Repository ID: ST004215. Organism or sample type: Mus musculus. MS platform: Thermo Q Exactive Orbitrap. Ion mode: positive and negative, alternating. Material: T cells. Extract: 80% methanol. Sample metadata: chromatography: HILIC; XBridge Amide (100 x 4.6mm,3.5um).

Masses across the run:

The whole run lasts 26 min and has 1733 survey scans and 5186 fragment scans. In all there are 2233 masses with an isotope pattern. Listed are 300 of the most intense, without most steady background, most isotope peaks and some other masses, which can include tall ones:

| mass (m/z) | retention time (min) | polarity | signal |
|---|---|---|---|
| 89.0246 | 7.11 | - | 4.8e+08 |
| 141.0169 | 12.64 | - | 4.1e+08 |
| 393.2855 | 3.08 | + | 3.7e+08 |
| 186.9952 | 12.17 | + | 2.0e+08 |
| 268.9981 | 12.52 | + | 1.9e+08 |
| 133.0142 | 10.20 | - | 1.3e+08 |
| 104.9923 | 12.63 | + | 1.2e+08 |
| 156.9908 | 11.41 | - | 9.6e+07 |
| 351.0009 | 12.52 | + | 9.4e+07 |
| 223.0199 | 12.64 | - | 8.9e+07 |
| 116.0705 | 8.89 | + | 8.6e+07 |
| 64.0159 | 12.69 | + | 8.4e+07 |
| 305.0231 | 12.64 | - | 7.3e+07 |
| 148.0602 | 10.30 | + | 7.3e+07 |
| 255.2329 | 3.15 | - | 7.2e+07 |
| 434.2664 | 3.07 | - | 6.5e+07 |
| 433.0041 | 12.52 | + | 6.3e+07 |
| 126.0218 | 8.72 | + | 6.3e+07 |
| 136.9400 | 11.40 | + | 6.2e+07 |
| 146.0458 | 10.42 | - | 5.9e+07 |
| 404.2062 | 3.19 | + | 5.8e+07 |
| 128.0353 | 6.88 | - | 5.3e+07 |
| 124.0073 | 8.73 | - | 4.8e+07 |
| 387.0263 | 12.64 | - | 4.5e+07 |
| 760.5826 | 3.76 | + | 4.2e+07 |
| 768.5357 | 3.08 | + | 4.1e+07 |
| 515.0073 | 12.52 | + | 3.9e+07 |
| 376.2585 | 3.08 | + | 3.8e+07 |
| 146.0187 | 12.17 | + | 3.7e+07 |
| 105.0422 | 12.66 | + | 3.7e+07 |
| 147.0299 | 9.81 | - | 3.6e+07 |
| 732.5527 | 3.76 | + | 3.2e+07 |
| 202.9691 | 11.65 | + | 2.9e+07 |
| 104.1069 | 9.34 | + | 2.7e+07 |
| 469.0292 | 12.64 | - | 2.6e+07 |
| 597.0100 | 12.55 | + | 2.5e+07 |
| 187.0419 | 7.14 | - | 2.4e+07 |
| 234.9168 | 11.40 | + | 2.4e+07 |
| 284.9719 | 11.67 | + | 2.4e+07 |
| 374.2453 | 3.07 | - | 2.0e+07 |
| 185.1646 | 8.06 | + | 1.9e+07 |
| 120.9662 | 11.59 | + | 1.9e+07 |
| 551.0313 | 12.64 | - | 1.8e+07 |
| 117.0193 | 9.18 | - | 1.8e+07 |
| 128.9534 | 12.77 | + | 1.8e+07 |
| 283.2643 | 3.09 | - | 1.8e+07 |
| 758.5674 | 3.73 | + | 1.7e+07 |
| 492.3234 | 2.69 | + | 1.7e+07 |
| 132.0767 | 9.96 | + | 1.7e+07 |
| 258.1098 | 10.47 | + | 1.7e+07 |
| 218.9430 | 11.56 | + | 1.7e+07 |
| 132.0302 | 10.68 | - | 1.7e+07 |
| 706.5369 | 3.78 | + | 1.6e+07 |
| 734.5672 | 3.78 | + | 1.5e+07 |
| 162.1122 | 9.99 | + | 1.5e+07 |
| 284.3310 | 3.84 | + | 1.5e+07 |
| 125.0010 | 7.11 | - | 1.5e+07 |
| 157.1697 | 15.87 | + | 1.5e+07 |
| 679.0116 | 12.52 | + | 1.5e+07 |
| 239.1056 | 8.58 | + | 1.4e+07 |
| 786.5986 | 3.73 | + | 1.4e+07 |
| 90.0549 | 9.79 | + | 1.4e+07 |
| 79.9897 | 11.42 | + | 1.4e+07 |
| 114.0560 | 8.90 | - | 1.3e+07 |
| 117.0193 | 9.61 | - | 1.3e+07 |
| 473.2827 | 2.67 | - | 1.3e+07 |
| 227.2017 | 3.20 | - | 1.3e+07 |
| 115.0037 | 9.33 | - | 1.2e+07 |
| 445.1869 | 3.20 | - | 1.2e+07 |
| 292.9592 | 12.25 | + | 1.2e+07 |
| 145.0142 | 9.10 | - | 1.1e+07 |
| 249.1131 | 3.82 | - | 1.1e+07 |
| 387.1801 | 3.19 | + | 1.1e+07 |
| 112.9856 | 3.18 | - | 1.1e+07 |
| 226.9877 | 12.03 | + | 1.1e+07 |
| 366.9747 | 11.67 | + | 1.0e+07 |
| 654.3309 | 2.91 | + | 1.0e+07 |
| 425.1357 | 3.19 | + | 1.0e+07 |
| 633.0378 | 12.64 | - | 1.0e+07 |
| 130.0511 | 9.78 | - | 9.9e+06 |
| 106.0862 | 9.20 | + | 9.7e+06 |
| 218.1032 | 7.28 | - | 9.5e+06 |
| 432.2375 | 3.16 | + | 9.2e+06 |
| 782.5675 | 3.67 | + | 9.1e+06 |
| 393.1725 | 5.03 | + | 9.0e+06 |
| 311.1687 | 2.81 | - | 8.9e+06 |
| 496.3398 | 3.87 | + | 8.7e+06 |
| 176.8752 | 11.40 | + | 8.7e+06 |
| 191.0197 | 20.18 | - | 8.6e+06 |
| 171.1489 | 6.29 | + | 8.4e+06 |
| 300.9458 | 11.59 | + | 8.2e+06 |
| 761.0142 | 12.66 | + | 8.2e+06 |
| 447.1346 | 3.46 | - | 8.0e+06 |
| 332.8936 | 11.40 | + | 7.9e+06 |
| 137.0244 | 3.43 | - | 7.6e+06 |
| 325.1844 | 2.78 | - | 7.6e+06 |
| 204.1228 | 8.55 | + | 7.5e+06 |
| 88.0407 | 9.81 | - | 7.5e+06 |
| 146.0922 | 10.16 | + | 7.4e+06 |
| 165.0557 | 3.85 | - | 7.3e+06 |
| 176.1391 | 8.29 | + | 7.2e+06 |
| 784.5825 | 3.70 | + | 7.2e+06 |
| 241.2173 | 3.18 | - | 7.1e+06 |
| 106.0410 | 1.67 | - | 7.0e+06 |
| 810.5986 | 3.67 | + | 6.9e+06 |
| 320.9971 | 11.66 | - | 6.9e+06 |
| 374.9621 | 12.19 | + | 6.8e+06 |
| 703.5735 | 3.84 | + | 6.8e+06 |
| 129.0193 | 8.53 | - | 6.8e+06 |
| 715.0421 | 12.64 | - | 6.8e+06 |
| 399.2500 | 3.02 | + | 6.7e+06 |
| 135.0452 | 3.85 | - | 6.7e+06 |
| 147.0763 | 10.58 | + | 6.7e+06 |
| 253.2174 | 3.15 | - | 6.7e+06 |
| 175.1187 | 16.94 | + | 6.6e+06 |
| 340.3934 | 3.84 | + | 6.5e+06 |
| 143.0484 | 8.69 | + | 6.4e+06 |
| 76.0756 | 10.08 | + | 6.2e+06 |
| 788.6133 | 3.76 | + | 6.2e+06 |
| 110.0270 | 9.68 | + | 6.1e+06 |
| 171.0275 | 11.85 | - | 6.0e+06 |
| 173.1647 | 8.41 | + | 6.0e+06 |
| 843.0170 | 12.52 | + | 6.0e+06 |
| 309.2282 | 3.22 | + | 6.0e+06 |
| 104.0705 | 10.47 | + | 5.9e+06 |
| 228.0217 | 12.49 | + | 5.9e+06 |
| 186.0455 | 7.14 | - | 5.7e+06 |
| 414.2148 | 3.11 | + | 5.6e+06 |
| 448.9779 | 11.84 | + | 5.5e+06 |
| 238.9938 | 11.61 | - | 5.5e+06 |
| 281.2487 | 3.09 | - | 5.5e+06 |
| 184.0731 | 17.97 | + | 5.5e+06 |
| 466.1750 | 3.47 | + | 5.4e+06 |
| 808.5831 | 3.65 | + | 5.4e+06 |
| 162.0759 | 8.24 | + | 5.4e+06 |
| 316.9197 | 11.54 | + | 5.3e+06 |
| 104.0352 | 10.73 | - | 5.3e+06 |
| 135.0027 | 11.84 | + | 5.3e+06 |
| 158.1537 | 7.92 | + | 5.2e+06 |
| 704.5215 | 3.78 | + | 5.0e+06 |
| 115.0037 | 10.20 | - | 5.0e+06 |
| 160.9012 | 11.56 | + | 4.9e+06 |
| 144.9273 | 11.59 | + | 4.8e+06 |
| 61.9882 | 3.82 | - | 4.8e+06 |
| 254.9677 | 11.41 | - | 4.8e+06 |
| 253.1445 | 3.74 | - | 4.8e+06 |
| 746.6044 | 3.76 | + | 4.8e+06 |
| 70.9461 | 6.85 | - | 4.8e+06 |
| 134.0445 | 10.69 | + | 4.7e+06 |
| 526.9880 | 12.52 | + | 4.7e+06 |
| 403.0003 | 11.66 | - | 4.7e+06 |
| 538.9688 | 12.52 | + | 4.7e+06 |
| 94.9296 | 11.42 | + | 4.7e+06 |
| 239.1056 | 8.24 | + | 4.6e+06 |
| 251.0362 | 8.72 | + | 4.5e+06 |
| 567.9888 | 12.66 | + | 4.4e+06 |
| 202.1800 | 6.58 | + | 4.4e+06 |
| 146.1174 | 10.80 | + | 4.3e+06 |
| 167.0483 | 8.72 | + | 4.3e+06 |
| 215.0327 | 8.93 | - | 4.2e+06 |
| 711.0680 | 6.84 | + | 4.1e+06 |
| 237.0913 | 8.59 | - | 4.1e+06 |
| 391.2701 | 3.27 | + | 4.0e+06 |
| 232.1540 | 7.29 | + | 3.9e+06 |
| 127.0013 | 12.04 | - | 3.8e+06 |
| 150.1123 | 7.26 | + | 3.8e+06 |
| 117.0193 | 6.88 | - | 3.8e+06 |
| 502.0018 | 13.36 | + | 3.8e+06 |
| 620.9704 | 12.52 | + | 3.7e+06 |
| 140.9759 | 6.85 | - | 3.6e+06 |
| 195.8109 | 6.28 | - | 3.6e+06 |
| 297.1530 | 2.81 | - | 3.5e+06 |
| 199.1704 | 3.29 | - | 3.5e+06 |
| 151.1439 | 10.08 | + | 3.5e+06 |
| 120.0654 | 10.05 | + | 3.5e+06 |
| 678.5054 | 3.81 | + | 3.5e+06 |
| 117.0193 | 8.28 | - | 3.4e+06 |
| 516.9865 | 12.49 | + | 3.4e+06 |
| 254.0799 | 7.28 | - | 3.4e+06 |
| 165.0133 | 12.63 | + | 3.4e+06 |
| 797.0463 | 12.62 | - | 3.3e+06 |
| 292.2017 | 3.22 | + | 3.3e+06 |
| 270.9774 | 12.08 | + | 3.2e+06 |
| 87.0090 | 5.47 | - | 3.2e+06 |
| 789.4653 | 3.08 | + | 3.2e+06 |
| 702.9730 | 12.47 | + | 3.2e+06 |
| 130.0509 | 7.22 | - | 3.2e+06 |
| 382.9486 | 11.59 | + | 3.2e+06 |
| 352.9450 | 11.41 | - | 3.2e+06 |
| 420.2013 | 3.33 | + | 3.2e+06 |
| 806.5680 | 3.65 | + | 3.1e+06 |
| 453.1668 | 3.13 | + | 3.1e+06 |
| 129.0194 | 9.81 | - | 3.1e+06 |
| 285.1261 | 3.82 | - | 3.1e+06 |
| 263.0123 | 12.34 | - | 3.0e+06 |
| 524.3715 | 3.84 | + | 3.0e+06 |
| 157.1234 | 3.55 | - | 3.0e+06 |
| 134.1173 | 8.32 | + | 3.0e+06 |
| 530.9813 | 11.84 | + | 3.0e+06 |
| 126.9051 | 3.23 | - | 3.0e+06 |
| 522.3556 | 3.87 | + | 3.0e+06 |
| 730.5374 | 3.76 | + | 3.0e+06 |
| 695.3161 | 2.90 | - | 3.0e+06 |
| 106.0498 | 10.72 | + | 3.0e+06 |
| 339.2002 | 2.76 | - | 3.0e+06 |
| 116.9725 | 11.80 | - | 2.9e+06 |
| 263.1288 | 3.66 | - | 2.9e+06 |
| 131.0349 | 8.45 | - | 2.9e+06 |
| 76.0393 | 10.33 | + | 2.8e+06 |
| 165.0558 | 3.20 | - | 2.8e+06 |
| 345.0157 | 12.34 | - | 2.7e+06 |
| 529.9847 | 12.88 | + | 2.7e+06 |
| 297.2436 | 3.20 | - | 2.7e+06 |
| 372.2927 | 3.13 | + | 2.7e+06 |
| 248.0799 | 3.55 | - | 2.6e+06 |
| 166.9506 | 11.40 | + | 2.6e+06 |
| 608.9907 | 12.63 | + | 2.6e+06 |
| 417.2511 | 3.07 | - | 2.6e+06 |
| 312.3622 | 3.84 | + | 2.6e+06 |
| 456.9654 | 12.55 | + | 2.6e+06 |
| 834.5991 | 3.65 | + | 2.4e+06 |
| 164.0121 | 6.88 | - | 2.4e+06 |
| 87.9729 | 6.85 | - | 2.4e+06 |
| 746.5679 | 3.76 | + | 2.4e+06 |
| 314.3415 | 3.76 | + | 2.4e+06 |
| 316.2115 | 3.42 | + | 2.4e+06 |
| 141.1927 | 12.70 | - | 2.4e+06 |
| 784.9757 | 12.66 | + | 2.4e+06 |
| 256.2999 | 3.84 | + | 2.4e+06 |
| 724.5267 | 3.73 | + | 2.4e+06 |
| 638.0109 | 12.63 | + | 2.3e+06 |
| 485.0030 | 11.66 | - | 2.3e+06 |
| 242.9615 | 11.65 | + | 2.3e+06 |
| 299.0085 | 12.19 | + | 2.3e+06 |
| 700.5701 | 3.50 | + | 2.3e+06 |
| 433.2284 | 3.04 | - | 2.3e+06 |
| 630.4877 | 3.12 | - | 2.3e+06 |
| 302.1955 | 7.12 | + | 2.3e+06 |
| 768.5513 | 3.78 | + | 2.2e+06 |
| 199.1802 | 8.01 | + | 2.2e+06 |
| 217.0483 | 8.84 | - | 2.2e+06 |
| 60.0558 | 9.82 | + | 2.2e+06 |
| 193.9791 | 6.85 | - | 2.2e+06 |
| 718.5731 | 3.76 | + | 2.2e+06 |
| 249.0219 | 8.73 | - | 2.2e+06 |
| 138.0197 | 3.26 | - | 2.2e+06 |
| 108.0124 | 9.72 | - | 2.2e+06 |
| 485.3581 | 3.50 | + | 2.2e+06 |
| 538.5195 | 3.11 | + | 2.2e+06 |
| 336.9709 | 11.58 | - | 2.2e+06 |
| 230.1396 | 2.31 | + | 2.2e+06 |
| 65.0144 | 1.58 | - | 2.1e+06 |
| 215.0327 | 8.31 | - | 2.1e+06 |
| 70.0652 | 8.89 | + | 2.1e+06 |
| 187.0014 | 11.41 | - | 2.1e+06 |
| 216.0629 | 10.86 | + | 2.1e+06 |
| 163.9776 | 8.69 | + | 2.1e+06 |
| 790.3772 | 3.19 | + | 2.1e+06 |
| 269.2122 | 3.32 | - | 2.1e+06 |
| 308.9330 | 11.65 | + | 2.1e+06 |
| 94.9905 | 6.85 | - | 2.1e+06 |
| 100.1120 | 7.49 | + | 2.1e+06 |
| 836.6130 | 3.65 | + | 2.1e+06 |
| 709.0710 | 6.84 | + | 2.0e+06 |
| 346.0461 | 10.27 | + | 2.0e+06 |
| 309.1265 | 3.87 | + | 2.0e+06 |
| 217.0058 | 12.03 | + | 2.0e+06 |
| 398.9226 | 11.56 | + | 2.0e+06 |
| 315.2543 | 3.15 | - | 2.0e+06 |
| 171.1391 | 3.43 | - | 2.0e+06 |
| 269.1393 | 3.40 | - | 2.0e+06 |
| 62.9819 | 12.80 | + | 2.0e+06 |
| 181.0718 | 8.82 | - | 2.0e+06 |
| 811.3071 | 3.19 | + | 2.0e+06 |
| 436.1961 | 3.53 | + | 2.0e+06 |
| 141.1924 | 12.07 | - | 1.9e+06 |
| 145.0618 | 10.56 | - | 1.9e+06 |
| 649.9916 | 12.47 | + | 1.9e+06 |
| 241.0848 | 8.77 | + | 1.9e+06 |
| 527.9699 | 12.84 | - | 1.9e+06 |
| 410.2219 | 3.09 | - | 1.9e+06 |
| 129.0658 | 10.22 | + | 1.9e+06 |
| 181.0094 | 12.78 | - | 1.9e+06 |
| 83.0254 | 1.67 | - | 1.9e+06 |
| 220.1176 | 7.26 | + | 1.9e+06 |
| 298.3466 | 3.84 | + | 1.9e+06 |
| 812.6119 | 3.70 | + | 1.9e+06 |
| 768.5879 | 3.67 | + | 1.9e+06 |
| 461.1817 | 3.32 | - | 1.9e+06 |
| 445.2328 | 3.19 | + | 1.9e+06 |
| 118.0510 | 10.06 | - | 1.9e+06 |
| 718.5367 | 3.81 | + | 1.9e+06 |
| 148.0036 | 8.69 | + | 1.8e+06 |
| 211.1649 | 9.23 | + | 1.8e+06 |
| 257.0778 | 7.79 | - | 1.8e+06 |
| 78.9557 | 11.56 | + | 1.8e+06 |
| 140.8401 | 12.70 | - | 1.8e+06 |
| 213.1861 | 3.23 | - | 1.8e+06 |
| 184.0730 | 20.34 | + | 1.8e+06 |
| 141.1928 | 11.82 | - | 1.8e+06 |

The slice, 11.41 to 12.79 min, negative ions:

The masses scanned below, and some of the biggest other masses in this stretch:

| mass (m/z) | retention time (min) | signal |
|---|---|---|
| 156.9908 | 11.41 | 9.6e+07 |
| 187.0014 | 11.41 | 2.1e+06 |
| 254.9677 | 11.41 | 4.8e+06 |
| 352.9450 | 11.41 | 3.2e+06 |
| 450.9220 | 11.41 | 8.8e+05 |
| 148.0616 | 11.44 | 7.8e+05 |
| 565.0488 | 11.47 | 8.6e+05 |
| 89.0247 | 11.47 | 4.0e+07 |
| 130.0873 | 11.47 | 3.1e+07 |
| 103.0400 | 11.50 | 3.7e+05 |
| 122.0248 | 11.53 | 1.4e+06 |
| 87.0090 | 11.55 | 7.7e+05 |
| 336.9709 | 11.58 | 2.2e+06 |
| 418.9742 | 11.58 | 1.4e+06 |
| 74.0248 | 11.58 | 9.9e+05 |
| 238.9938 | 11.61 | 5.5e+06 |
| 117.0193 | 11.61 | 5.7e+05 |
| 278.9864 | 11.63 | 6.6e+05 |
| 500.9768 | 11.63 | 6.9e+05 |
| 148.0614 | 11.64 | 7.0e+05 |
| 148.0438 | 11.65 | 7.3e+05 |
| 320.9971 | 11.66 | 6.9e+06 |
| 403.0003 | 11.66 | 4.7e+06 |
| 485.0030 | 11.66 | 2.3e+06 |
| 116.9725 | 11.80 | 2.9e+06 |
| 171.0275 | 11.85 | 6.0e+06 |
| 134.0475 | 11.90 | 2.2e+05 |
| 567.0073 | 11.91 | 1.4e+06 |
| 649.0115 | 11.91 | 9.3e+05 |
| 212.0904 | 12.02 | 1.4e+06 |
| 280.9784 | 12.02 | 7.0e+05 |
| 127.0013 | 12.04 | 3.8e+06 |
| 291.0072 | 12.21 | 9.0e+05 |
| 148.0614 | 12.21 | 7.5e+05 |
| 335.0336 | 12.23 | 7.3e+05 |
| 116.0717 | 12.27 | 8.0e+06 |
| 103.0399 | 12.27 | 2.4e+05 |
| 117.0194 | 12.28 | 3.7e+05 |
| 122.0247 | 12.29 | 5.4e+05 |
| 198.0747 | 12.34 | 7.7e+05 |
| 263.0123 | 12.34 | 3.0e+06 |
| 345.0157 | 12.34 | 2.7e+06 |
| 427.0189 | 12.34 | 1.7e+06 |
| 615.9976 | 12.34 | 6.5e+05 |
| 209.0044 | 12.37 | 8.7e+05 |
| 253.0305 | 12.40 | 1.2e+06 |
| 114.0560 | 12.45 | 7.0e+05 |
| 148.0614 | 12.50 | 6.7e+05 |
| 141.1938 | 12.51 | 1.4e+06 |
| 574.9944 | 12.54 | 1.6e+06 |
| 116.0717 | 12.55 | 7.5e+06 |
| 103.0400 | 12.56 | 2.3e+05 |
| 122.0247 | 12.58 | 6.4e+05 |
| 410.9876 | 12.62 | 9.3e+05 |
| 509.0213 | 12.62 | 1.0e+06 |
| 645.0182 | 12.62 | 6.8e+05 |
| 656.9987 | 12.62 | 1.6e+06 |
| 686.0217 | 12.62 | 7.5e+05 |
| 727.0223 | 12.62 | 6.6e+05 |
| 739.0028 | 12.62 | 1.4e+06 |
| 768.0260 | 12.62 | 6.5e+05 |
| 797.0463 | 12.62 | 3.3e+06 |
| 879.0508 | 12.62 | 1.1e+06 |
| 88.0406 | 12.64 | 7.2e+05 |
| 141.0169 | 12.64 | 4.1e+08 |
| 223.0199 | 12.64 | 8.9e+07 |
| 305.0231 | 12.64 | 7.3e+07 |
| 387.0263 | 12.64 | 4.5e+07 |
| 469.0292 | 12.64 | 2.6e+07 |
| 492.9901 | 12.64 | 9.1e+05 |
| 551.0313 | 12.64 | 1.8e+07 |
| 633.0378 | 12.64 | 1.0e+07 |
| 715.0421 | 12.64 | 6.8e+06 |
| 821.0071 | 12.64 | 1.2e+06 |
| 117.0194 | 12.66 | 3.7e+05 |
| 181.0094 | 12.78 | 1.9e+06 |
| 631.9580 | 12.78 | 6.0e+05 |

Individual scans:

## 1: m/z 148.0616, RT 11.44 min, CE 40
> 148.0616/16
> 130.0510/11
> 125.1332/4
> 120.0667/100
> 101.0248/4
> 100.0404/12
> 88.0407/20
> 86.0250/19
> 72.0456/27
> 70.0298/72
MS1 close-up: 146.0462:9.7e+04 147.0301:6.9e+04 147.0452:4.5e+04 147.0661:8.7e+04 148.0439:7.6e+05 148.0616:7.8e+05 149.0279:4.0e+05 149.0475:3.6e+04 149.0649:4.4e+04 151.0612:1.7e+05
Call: The ion is C5H10NO4-. Estimated probability 1.00.
Assigned peaks:
  70.0298 C3H4NO- loss of C2H6O3
  72.0456 C3H6NO- loss of C2H4O3
  86.0250 C3H4NO2- loss of C2H6O2
  88.0407 C3H6NO2- loss of C2H4O2
  100.0404 C4H6NO2- loss of CH4O2
  101.0248 C4H5O3- loss of CH5NO
  120.0667 C4H10NO3- loss of CO
  130.0510 C5H8NO3- loss of H2O
  148.0616 C5H10NO4- (precursor)

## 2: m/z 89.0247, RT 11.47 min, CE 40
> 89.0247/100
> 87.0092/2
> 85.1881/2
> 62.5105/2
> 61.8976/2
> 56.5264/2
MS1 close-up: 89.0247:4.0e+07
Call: The ion is C3H5O3-. May be an in-source fragment.

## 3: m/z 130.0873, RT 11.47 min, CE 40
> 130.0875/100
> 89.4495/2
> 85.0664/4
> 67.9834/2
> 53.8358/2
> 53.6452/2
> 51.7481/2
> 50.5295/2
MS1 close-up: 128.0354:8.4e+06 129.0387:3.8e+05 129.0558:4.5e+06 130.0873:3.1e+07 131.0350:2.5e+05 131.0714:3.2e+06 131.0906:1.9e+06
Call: The ion is C6H12NO2-. A better scan would help confirm this.

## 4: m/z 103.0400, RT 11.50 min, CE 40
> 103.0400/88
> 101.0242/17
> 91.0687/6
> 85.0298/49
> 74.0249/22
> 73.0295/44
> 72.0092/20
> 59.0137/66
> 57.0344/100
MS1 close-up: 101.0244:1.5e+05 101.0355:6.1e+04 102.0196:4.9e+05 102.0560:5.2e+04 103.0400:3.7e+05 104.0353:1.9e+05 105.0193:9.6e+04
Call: The ion is C4H7O3-. Estimated probability 1.00.
Assigned peaks:
  57.0344 C3H5O- loss of CH2O2
  59.0137 C2H3O2- loss of C2H4O
  73.0295 C3H5O2- loss of CH2O
  85.0298 C4H5O2- loss of H2O
  103.0400 C4H7O3- (precursor)

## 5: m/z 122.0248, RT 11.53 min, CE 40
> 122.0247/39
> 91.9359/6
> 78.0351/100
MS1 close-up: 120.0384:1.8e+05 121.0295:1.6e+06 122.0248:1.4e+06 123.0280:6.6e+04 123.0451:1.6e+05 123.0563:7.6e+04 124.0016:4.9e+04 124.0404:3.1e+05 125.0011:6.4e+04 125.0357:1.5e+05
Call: C6H4NO2-; most likely C6H5NO2 as [M-H]-. No structure assigned. Estimated probability 0.97.
Assigned peaks:
  78.0351 C5H4N- loss of CO2
  122.0247 C6H4NO2- (precursor)
Candidates for C6H5NO2 [M-H]-, with the chance of each:
  nicotinic acid, O=C(O)c1cccnc1 0.08
  Isonicotinic acid, O=C(O)c1ccncc1 0.04
  something else 0.88

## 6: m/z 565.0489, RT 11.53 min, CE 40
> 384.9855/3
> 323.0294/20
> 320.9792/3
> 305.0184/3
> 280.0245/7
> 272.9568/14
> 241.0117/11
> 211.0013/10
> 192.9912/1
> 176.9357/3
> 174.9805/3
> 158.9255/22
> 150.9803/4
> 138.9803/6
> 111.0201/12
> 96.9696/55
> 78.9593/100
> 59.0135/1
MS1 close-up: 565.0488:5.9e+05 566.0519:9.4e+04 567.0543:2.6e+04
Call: Level 2: Uridine diphosphate glucose | C15H24N2O17P2 | [M-H]- | O=c1nc(O)ccn1C1OC(COP(=O)(O)OP(=O)(O)OC2OC(CO)C(O)C(O)C2O)C(O)C1O Isomers are not excluded. Belongs to Pyrimidine nucleotides.
Assigned peaks:
  78.9593 O3P-
  96.9696 H2O4P-
  111.0201 C4H3N2O2-
  138.9803 C2H4O5P-
  150.9803 C3H4O5P-
  174.9805 C5H4O5P-
  192.9912 C5H6O6P-
  211.0013 C5H8O7P-
  241.0117 C6H10O8P-
  272.9568 C5H7O9P2-
  305.0184 C9H10N2O8P-
  320.9792 C6H11O11P2-

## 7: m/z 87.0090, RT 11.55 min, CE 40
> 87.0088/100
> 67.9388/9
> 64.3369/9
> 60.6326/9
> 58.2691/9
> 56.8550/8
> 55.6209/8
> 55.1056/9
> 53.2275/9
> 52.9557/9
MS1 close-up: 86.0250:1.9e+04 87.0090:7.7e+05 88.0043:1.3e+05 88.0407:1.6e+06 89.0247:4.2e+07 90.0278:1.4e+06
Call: Best ion formula, uncertain: C3H3O3-. May be an in-source fragment.

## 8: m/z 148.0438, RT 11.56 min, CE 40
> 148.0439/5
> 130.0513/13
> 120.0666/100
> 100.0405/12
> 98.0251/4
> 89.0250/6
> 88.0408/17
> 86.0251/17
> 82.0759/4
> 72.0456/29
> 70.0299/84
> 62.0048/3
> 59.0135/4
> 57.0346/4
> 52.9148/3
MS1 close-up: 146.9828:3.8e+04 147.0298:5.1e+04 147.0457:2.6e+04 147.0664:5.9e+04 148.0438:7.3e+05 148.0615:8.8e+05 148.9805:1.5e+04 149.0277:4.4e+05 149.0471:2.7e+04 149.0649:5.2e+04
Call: The ion is C5H10NO2S-. Estimated probability 0.94. Class: Carboxylic acids and derivatives. The spectrum may be mixed.
Assigned peaks:
  70.0299 C3H4NO- loss of C2H6OS
  72.0456 C3H6NO- loss of C2H4OS
  86.0251 C3H4NO2- loss of C2H6S
  88.0408 C3H6NO2- loss of C2H4S
  98.0251 C4H4NO2-
  100.0405 C4H6NO2- loss of CH4S
  148.0439 C5H10NO2S- (precursor)

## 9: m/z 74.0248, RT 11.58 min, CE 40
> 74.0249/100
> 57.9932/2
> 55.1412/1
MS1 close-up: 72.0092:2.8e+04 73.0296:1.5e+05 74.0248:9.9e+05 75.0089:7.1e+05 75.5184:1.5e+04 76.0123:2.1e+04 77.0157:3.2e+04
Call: [M-H]- of C2H5NO2; best candidate, uncertain: Acetohydroxamic acid, CC(=O)NO. Estimated probability 0.69. Class: Carboxylic acids and derivatives. A better scan would help confirm this.
Assigned peaks:
  57.9932 CNO2- loss of CH4
  74.0249 C2H4NO2- (precursor)
Candidates for C2H5NO2 [M-H]-, with the chance of each:
  Acetohydroxamic acid, CC(=O)NO 0.69
  Glycine, NCC(=O)O 0.03
  something else 0.28

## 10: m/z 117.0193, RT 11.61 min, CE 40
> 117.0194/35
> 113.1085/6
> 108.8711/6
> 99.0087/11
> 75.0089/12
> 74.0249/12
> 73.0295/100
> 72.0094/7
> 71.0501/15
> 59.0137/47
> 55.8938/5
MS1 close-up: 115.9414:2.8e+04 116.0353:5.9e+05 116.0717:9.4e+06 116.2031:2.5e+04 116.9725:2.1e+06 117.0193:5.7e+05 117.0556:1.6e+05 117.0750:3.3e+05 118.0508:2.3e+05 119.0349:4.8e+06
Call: The ion is C4H5O4-. Estimated probability 1.00.
Assigned peaks:
  59.0137 C2H3O2- loss of C2H2O2
  73.0295 C3H5O2- loss of CO2
  75.0089 C2H3O3- loss of C2H2O
  99.0087 C4H3O3- loss of H2O
  117.0194 C4H5O4- (precursor)

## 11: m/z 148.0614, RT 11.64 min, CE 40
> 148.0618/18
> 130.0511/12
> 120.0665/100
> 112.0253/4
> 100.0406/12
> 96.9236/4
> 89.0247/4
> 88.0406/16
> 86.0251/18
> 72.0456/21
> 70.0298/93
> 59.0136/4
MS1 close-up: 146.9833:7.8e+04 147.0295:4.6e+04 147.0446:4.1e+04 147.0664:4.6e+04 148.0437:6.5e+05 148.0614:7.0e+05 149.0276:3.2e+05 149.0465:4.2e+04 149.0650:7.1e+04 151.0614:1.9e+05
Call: The ion is C5H10NO4-. Estimated probability 1.00.
Assigned peaks:
  59.0136 C2H3O2- loss of C3H7NO2
  70.0298 C3H4NO- loss of C2H6O3
  72.0456 C3H6NO- loss of C2H4O3
  86.0251 C3H4NO2- loss of C2H6O2
  88.0406 C3H6NO2- loss of C2H4O2
  89.0247 C3H5O3- loss of C2H5NO
  100.0406 C4H6NO2- loss of CH4O2
  120.0665 C4H10NO3- loss of CO
  130.0511 C5H8NO3- loss of H2O
  148.0618 C5H10NO4- (precursor)

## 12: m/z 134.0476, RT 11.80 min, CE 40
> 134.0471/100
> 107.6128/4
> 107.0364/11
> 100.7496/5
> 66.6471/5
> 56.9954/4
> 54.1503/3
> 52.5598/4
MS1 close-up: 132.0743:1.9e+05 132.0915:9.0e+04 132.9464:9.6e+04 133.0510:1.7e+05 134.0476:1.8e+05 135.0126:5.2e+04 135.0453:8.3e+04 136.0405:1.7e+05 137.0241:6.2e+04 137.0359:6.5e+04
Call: Best ion formula, uncertain: C5H4N5-. A better scan would help confirm this.

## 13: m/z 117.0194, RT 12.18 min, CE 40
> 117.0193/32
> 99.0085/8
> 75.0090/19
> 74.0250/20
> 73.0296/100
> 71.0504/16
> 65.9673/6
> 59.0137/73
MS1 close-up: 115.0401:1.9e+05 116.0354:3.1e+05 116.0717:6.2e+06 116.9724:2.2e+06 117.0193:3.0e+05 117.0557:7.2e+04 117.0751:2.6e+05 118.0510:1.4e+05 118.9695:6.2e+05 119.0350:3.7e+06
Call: The ion is C4H5O4-. Estimated probability 1.00.
Assigned peaks:
  59.0137 C2H3O2- loss of C2H2O2
  73.0296 C3H5O2- loss of CO2
  75.0090 C2H3O3- loss of C2H2O
  99.0085 C4H3O3- loss of H2O
  117.0193 C4H5O4- (precursor)

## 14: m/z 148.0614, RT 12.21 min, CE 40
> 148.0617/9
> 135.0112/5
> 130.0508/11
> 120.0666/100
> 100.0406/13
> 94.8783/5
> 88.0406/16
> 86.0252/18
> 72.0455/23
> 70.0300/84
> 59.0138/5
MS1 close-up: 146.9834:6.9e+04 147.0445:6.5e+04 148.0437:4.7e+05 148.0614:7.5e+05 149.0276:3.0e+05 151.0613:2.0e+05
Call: The ion is C5H10NO4-. Estimated probability 1.00.
Assigned peaks:
  59.0138 C2H3O2- loss of C3H7NO2
  70.0300 C3H4NO- loss of C2H6O3
  72.0455 C3H6NO- loss of C2H4O3
  86.0252 C3H4NO2- loss of C2H6O2
  88.0406 C3H6NO2- loss of C2H4O2
  100.0406 C4H6NO2- loss of CH4O2
  120.0666 C4H10NO3- loss of CO
  130.0508 C5H8NO3- loss of H2O
  148.0617 C5H10NO4- (precursor)

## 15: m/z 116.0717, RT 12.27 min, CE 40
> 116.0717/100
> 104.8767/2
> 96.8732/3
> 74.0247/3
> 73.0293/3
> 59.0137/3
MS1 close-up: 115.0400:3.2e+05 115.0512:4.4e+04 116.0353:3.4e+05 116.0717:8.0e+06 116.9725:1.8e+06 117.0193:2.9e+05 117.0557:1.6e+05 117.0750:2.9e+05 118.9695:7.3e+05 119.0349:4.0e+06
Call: The ion is C5H10NO2-. Estimated probability 1.00.
Assigned peaks:
  59.0137 C2H3O2- loss of C3H7N
  73.0293 C3H5O2- loss of C2H5N
  74.0247 C2H4NO2- loss of C3H6
  116.0717 C5H10NO2- (precursor)

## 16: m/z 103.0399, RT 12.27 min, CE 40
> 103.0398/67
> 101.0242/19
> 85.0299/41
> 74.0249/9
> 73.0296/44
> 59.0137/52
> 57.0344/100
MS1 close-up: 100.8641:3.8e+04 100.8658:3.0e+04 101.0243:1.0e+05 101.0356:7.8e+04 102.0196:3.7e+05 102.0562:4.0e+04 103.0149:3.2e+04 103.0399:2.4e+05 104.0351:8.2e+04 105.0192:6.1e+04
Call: The ion is C4H7O3-. Estimated probability 1.00.
Assigned peaks:
  57.0344 C3H5O- loss of CH2O2
  59.0137 C2H3O2- loss of C2H4O
  73.0296 C3H5O2- loss of CH2O
  85.0299 C4H5O2- loss of H2O
  103.0398 C4H7O3- (precursor)

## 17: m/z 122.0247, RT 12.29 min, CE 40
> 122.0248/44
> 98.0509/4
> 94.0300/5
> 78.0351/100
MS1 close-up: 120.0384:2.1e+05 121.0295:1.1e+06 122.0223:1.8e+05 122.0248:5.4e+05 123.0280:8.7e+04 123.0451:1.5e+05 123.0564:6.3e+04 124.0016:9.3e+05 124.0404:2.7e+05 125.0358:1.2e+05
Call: C6H4NO2-; most likely C6H5NO2 as [M-H]-. No structure assigned. Estimated probability 0.97.
Assigned peaks:
  78.0351 C5H4N- loss of CO2
  94.0300 C5H4NO- loss of CO
  122.0248 C6H4NO2- (precursor)
Candidates for C6H5NO2 [M-H]-, with the chance of each:
  nicotinic acid, O=C(O)c1cccnc1 0.38
  Isonicotinic acid, O=C(O)c1ccncc1 0.06
  something else 0.56

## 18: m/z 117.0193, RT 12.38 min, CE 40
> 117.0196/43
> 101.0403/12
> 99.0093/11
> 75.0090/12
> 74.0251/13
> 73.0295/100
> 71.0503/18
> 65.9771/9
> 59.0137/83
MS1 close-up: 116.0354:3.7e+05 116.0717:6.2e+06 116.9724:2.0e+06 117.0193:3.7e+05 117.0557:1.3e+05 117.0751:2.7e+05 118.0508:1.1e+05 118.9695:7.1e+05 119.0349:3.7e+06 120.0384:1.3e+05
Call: The ion is C4H5O4-. Estimated probability 1.00.
Assigned peaks:
  59.0137 C2H3O2- loss of C2H2O2
  73.0295 C3H5O2- loss of CO2
  75.0090 C2H3O3- loss of C2H2O
  99.0093 C4H3O3- loss of H2O
  117.0196 C4H5O4- (precursor)

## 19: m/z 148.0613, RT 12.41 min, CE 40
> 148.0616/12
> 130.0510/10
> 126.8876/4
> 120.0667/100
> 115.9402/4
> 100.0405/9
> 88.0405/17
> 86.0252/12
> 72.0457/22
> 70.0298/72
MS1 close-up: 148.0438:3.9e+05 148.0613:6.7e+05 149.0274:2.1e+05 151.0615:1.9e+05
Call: The ion is C5H10NO4-. Estimated probability 1.00.
Assigned peaks:
  70.0298 C3H4NO- loss of C2H6O3
  72.0457 C3H6NO- loss of C2H4O3
  86.0252 C3H4NO2- loss of C2H6O2
  88.0405 C3H6NO2- loss of C2H4O2
  100.0405 C4H6NO2- loss of CH4O2
  120.0667 C4H10NO3- loss of CO
  130.0510 C5H8NO3- loss of H2O
  148.0616 C5H10NO4- (precursor)

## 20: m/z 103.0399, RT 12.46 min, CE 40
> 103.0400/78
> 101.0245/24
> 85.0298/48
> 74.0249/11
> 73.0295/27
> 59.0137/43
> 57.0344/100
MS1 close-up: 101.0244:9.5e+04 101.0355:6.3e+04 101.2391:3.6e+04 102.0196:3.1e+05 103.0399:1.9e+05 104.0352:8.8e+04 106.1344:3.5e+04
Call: The ion is C4H7O3-. Estimated probability 1.00.
Assigned peaks:
  57.0344 C3H5O- loss of CH2O2
  59.0137 C2H3O2- loss of C2H4O
  73.0295 C3H5O2- loss of CH2O
  85.0298 C4H5O2- loss of H2O
  103.0400 C4H7O3- (precursor)

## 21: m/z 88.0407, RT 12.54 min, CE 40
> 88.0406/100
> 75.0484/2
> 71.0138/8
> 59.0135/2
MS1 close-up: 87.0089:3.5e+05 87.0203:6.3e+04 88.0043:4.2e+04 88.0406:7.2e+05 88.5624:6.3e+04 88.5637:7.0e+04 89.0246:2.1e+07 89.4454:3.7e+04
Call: C3H6NO2-; most likely C3H7NO2 as [M-H]-. No structure assigned. Estimated probability 0.97.
Assigned peaks:
  59.0135 C2H3O2- loss of CH3N
  71.0138 C3H3O2- loss of NH3
  88.0406 C3H6NO2- (precursor)
Candidates for C3H7NO2 [M-H]-, with the chance of each:
  beta-Alanine, NCCC(=O)O 0.21
  something else 0.79

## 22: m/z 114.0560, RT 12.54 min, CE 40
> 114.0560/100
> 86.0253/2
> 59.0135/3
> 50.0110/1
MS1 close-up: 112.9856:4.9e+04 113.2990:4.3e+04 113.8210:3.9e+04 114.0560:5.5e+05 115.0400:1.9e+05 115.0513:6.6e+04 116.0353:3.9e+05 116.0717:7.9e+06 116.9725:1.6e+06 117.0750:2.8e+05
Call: C5H8NO2-; most likely C5H9NO2 as [M-H]-. No structure assigned. Estimated probability 0.90.
Assigned peaks:
  59.0135 C2H3O2- loss of C3H5N
  86.0253 C3H4NO2- loss of C2H4
  114.0560 C5H8NO2- (precursor)

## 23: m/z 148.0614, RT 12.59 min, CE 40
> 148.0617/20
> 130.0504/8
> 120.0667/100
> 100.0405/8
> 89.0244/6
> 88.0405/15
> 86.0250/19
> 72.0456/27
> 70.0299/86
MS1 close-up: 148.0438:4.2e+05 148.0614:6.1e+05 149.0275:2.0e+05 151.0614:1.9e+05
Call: The ion is C5H10NO4-. Estimated probability 1.00.
Assigned peaks:
  70.0299 C3H4NO- loss of C2H6O3
  72.0456 C3H6NO- loss of C2H4O3
  86.0250 C3H4NO2- loss of C2H6O2
  88.0405 C3H6NO2- loss of C2H4O2
  89.0244 C3H5O3- loss of C2H5NO
  100.0405 C4H6NO2- loss of CH4O2
  120.0667 C4H10NO3- loss of CO
  130.0504 C5H8NO3- loss of H2O
  148.0617 C5H10NO4- (precursor)

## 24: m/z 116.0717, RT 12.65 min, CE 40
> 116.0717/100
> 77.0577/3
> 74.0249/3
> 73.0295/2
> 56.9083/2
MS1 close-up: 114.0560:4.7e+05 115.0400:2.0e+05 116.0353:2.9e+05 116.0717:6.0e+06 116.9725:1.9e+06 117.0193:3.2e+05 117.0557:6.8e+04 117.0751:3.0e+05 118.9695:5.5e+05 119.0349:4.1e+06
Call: The ion is C5H10NO2-. Estimated probability 1.00.
Assigned peaks:
  73.0295 C3H5O2- loss of C2H5N
  74.0249 C2H4NO2- loss of C3H6
  116.0717 C5H10NO2- (precursor)

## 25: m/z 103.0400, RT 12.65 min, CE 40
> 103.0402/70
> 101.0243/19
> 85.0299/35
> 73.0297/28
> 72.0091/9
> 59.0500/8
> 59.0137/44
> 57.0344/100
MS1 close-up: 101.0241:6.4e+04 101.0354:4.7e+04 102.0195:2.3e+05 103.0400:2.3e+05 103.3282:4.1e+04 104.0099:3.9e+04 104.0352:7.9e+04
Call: The ion is C4H7O3-. Estimated probability 1.00.
Assigned peaks:
  57.0344 C3H5O- loss of CH2O2
  59.0137 C2H3O2- loss of C2H4O
  59.0500 C3H7O- loss of CO2
  73.0297 C3H5O2- loss of CH2O
  85.0299 C4H5O2- loss of H2O
  103.0402 C4H7O3- (precursor)

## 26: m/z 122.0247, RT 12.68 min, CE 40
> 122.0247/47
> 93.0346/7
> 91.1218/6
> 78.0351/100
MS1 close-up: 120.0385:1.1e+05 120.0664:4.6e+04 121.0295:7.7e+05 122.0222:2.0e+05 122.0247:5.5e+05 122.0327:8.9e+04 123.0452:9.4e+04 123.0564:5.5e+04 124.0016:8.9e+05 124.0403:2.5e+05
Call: C6H4NO2-; most likely C6H5NO2 as [M-H]-. No structure assigned. Estimated probability 0.98.
Assigned peaks:
  78.0351 C5H4N- loss of CO2
  122.0247 C6H4NO2- (precursor)
Candidates for C6H5NO2 [M-H]-, with the chance of each:
  nicotinic acid, O=C(O)c1cccnc1 0.41
  Isonicotinic acid, O=C(O)c1ccncc1 0.11
  5-cyanopenta-2,4-dienoic acid, N#CC=CC=CC(=O)O 0.03
  something else 0.45

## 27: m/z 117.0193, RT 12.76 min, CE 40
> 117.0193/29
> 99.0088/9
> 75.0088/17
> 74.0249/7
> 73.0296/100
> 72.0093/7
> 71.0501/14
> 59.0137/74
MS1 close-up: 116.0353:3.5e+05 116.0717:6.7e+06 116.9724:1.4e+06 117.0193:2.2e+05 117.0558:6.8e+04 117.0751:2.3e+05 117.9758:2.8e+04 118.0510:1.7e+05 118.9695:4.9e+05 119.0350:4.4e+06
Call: The ion is C4H5O4-. Estimated probability 1.00.
Assigned peaks:
  59.0137 C2H3O2- loss of C2H2O2
  73.0296 C3H5O2- loss of CO2
  75.0088 C2H3O3- loss of C2H2O
  99.0088 C4H3O3- loss of H2O
  117.0193 C4H5O4- (precursor)

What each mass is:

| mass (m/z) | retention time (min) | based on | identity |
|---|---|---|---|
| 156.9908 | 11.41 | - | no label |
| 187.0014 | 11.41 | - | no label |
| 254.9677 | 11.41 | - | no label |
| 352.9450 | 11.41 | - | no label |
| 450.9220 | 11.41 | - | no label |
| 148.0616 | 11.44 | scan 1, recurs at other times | C5H10NO4- (perhaps background, or a peak's tail) |
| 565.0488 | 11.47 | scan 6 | putatively Uridine diphosphate glucose or an isomer, C15H24N2O17P2 [M-H]- |
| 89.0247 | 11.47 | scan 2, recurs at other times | probably C3H5O3- (perhaps background, or a peak's tail) |
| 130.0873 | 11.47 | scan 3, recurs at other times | probably C6H12NO2- (perhaps background, or a peak's tail) |
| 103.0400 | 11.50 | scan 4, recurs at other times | C4H7O3- (perhaps background, or a peak's tail) |
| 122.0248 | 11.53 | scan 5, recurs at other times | probably C6H5NO2 [M-H]- (perhaps background, or a peak's tail) |
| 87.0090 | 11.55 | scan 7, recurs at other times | tentatively C3H3O3- (perhaps background, or a peak's tail) |
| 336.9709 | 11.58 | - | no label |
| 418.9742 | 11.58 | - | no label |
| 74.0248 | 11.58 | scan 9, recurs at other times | tentatively Acetohydroxamic acid, C2H5NO2 [M-H]- (perhaps background, or a peak's tail) |
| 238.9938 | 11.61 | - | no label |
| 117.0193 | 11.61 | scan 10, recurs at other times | C4H5O4- (perhaps background, or a peak's tail) |
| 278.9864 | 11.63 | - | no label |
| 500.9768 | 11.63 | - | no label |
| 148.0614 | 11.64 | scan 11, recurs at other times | C5H10NO4- (perhaps background, or a peak's tail) |
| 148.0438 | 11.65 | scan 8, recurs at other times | C5H10NO2S- (the spectrum may be mixed) (perhaps background, or a peak's tail) |
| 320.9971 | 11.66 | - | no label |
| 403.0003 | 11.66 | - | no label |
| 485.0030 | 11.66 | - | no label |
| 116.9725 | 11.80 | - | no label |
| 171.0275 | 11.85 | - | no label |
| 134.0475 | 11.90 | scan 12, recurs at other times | tentatively C5H4N5- (perhaps background, or a peak's tail) |
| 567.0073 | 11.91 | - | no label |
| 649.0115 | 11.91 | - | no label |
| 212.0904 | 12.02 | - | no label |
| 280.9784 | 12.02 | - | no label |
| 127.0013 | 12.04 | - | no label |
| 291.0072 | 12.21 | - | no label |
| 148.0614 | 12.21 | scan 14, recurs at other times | C5H10NO4- (perhaps background, or a peak's tail) |
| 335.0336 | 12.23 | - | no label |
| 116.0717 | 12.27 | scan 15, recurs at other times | C5H10NO2- (perhaps background, or a peak's tail) |
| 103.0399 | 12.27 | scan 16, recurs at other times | C4H7O3- (perhaps background, or a peak's tail) |
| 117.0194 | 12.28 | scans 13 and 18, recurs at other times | C4H5O4- (perhaps background, or a peak's tail) |
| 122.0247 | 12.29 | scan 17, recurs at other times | probably C6H5NO2 [M-H]- (perhaps background, or a peak's tail) |
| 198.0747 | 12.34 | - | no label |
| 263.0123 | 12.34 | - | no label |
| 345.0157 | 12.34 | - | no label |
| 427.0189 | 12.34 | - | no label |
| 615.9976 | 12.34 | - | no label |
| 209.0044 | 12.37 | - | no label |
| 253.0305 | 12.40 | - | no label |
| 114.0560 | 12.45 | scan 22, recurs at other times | probably C5H9NO2 [M-H]- (perhaps background, or a peak's tail) |
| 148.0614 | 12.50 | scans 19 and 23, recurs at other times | C5H10NO4- (perhaps background, or a peak's tail) |
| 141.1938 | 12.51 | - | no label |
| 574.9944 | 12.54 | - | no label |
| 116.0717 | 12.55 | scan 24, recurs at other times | C5H10NO2- (perhaps background, or a peak's tail) |
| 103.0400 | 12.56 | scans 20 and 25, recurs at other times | C4H7O3- (perhaps background, or a peak's tail) |
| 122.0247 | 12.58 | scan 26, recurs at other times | probably C6H5NO2 [M-H]- (perhaps background, or a peak's tail) |
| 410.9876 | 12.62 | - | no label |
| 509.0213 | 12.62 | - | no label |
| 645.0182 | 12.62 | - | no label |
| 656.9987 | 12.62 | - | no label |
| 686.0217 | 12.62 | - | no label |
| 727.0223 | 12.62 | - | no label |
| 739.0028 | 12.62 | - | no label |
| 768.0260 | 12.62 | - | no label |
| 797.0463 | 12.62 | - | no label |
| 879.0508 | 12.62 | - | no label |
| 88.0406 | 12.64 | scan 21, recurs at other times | probably C3H7NO2 [M-H]- (perhaps background, or a peak's tail) |
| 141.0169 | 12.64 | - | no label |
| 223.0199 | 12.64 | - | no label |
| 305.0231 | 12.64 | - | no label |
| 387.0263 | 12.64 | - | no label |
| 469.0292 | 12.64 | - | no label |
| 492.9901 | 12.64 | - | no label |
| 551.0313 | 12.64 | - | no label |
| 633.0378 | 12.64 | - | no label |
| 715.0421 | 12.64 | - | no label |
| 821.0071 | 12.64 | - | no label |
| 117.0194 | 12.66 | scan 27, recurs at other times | C4H5O4- (perhaps background, or a peak's tail) |
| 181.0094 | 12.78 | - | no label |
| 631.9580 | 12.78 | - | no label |